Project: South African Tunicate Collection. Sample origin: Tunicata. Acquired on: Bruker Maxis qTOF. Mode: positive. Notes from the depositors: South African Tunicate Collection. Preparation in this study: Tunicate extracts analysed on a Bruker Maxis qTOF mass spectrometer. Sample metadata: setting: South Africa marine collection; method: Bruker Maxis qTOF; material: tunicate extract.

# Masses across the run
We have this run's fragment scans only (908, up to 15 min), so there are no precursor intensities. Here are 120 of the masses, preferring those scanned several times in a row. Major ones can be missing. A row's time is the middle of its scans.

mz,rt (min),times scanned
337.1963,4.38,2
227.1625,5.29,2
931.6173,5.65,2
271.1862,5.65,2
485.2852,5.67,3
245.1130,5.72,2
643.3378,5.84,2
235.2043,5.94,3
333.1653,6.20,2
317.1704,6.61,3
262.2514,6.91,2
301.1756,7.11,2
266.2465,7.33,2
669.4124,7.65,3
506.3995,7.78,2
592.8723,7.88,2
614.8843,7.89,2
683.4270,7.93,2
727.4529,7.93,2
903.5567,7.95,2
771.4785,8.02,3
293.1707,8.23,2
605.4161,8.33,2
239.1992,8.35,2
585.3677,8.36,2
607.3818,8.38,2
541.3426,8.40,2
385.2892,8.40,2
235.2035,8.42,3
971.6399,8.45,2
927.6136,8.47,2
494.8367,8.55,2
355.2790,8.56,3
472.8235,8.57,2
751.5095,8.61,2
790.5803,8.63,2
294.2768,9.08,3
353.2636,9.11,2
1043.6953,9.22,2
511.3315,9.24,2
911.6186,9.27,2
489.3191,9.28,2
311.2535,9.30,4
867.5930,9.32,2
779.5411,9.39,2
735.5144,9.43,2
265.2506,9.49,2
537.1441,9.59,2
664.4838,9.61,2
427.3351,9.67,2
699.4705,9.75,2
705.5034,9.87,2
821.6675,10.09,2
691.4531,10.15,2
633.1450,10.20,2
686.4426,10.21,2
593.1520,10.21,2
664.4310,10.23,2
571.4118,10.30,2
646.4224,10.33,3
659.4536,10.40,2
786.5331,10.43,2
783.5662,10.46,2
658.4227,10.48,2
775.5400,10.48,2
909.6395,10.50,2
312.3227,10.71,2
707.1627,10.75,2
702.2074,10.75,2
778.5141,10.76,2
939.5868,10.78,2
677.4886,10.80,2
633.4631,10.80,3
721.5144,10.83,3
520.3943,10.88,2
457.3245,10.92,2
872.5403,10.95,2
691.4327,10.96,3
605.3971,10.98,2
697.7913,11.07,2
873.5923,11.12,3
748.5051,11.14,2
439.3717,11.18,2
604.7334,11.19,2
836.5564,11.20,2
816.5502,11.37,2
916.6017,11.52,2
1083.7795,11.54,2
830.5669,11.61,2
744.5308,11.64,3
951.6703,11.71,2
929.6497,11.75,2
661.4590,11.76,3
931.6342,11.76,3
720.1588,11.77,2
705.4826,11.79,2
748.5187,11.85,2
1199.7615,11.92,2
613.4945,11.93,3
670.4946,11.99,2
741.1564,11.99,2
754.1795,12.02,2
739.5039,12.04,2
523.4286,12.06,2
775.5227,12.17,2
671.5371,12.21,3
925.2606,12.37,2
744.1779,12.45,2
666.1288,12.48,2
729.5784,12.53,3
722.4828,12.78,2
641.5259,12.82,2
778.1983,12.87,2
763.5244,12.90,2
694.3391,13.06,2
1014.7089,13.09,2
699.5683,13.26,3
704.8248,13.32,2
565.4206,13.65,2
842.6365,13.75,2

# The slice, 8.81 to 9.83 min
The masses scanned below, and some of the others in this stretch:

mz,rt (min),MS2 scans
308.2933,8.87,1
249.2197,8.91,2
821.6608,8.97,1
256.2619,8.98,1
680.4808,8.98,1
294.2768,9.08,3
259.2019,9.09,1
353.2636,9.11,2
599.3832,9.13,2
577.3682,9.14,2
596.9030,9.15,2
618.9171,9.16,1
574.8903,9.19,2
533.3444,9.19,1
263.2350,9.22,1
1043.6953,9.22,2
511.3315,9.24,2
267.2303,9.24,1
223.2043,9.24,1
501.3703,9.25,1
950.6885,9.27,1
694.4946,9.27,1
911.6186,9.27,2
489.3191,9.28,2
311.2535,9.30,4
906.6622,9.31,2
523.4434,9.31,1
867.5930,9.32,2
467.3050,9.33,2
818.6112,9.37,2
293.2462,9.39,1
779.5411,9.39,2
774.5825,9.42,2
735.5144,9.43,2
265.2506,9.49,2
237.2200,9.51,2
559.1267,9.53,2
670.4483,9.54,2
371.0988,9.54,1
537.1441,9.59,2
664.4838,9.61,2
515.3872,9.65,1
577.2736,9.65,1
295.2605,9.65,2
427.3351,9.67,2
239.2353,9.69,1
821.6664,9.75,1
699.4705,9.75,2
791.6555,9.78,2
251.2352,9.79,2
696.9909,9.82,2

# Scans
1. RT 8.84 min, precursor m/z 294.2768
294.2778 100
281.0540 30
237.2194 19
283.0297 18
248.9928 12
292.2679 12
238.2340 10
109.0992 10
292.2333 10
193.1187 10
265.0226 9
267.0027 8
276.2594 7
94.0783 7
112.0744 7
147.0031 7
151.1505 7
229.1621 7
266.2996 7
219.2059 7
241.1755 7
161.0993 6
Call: Ion formula probably C19H36NO+. A better scan would help confirm this.

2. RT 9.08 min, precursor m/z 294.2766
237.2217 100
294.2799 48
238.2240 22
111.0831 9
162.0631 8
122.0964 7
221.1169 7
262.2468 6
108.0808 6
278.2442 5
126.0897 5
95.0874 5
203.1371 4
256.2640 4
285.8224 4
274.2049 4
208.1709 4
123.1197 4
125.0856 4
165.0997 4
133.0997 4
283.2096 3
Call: Ion formula probably C19H36NO+. A better scan would help confirm this.
Annotated peaks: 108.0808 = C7H10N+ (C12H26O lost); 122.0964 = C8H12N+ (C11H24O lost); 237.2217 = C16H29O+ (C3H7N lost); 294.2799 = C19H36NO+ (precursor)

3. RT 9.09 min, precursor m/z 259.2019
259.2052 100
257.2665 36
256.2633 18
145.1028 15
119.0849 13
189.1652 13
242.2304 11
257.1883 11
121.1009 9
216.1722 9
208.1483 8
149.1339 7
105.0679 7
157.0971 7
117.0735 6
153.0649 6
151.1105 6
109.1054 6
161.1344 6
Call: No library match. No confident formula.

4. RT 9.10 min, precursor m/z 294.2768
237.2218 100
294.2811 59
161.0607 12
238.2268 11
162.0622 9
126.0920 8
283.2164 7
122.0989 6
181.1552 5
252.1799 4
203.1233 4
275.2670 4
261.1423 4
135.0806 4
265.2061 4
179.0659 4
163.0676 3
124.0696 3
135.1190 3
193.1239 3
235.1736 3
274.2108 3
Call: Ion formula probably C19H36NO+. A better scan would help confirm this.
Annotated peaks: 126.0920 = C7H12NO+ (C12H24 lost); 135.0806 = C9H11O+; 237.2218 = C16H29O+ (C3H7N lost); 294.2811 = C19H36NO+ (precursor)

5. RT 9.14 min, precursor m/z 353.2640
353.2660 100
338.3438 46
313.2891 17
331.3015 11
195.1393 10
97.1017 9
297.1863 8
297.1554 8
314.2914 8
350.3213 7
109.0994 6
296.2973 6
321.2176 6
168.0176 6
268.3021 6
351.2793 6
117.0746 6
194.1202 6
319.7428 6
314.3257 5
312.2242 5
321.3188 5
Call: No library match. No confident formula. By mass alone: 97.1017 C7H13+.

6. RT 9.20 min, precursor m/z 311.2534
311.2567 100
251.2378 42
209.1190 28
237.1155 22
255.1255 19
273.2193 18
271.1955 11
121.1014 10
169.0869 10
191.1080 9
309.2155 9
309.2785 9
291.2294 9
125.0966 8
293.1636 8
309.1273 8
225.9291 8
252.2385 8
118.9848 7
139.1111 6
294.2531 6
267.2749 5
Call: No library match. No confident formula. By mass alone: 121.1014 C9H13+.

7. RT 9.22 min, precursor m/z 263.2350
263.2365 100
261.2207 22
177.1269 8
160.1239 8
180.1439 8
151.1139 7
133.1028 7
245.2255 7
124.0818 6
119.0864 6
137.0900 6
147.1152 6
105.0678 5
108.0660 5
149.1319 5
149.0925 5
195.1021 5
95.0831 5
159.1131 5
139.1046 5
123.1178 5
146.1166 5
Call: Composition C18H31O+; not identified further. A better scan would help confirm this.

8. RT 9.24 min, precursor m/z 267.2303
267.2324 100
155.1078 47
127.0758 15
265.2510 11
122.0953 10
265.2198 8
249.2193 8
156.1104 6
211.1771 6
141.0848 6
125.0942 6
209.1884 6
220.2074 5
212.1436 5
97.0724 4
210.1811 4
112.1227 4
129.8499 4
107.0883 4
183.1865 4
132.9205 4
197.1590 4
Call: Ion formula probably C17H31O2+. A better scan would help confirm this.

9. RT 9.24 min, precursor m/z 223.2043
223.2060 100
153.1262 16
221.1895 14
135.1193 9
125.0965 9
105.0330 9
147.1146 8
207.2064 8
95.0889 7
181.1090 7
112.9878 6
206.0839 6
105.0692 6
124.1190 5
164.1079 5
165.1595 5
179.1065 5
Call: Ion formula probably C15H27O+.

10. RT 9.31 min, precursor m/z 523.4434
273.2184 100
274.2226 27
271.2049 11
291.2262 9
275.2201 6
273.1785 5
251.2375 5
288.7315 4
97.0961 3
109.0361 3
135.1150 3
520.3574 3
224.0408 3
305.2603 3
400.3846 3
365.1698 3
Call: Ion formula probably C34H60NaO2+.
Annotated peaks: 251.2375 = C17H31O+; 273.2184 = C17H30NaO+

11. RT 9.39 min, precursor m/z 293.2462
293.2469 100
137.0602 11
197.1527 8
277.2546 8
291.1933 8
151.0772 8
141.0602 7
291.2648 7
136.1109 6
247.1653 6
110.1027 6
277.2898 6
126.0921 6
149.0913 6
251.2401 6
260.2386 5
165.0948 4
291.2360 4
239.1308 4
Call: Ion formula probably C19H33O2+. A better scan would help confirm this.

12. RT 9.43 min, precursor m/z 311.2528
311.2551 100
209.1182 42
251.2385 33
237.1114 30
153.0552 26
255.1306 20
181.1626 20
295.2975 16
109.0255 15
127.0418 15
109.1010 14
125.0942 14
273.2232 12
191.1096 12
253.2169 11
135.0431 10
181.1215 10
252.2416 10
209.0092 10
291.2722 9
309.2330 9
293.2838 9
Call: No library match. No confident formula.

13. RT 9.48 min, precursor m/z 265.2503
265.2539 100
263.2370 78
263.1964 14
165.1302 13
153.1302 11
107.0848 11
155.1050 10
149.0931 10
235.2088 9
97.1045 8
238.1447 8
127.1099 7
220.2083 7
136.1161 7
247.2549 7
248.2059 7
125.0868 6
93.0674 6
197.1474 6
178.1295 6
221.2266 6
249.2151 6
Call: Ion formula probably C18H33O+. A better scan would help confirm this.

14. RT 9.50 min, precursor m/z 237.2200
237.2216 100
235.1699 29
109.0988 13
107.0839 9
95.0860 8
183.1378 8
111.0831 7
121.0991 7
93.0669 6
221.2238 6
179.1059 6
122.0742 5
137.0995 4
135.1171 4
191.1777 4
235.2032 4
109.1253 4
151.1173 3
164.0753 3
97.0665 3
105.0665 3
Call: Composition C16H29O+; not identified further. A better scan would help confirm this.

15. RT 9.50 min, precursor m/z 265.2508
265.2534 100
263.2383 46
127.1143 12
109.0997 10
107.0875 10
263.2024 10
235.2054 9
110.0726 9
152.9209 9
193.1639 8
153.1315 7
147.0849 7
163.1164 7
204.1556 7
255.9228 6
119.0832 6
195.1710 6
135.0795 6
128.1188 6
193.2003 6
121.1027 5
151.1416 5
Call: Ion formula probably C18H33O+. A better scan would help confirm this.

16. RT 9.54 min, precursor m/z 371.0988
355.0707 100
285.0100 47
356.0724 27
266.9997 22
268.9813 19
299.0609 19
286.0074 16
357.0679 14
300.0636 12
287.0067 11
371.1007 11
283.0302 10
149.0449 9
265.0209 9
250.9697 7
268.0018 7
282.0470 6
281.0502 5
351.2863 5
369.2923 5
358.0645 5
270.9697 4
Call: Likely siloxane background ion.

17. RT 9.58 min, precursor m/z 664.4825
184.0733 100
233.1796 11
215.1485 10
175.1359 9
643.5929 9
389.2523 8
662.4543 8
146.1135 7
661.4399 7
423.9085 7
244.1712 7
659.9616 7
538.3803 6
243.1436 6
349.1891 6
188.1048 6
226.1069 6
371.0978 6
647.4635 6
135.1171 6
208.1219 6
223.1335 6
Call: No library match. Candidate ion formulas, none certain: C35H70NO8S+, score 0.19. By mass alone: 135.1171 C10H15+.

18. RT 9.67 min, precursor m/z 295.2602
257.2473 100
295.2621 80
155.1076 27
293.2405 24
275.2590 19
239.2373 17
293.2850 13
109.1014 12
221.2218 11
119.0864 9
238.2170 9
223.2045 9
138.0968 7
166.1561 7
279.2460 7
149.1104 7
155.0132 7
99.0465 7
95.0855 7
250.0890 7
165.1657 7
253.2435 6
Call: Ion formula probably C19H35O2+. A better scan would help confirm this.
Annotated peaks: 95.0855 = C7H11+; 109.1014 = C8H13+ (C11H22O2 lost); 119.0864 = C9H11+; 155.1076 = C9H15O2+ (C10H20 lost); 223.2045 = C15H27O+ (C4H8O lost); 239.2373 = C16H31O+ (C3H4O lost); 257.2473 = C16H33O2+ (C3H2 lost); 295.2621 = C19H35O2+ (precursor)

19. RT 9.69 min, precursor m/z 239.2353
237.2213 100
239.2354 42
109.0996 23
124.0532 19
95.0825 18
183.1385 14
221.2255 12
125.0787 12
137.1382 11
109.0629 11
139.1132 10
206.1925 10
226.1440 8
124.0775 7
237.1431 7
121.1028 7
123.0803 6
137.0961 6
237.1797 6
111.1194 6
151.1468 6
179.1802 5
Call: Composition C16H31O+; not identified further. A better scan would help confirm this.

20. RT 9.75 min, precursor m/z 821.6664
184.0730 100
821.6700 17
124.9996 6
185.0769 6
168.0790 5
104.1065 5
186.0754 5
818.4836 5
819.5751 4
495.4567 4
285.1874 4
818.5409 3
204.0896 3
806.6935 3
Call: Ion formula probably C45H94N2O8P+.
Annotated peaks: 104.1065 = C5H14NO+; 168.0790 = C5H15NO3P+; 184.0730 = C5H15NO4P+; 821.6700 = C45H94N2O8P+ (precursor)

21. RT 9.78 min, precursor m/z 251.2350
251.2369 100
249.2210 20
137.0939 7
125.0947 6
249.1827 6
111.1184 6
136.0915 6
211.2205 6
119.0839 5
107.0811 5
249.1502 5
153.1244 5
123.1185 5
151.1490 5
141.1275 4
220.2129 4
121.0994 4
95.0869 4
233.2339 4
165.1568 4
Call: Ion formula probably C17H31O+. A better scan would help confirm this.

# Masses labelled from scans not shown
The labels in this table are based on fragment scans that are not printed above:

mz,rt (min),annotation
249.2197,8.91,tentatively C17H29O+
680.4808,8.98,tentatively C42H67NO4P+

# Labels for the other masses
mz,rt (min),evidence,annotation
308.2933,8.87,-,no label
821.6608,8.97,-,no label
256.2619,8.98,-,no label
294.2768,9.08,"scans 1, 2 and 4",tentatively C19H36NO+
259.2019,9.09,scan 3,no label
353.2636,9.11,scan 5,no label
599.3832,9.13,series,"likely a PEG-type polymer or detergent, in a series 44.026 Da apart in neutral mass"
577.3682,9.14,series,"likely a PEG-type polymer or detergent, in a series 44.026 Da apart in neutral mass"
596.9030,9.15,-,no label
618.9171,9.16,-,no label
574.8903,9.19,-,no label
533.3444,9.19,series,"likely a PEG-type polymer or detergent, in a series 44.026 Da apart in neutral mass"
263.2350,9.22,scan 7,probably C18H31O+
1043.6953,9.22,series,"likely a PEG-type polymer or detergent, in a series 44.026 Da apart in neutral mass"
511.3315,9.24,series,"likely a PEG-type polymer or detergent, in a series 44.026 Da apart in neutral mass"
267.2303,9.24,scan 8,tentatively C17H31O2+
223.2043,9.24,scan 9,tentatively C15H27O+
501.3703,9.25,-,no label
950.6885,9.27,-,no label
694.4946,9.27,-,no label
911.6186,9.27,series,"likely a PEG-type polymer or detergent, in a series 44.026 Da apart in neutral mass"
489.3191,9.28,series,"likely a PEG-type polymer or detergent, in a series 44.026 Da apart in neutral mass"
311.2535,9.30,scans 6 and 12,no label
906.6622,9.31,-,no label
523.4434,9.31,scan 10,tentatively C34H60NaO2+
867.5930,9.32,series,"likely a PEG-type polymer or detergent, in a series 44.026 Da apart in neutral mass"
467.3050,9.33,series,"likely a PEG-type polymer or detergent, in a series 44.026 Da apart in neutral mass"
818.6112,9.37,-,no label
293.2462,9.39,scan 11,tentatively C19H33O2+
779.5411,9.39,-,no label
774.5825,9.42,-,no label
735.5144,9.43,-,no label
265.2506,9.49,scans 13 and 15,tentatively C18H33O+
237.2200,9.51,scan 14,probably C16H29O+
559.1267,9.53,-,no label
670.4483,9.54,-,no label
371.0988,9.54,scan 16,probably a siloxane background ion
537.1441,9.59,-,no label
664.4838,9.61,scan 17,no label
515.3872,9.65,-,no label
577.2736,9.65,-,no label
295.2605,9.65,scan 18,tentatively C19H35O2+
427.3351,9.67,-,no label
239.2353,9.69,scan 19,probably C16H31O+
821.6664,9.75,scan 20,tentatively C45H94N2O8P+
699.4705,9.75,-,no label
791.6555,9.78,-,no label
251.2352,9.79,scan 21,tentatively C17H31O+
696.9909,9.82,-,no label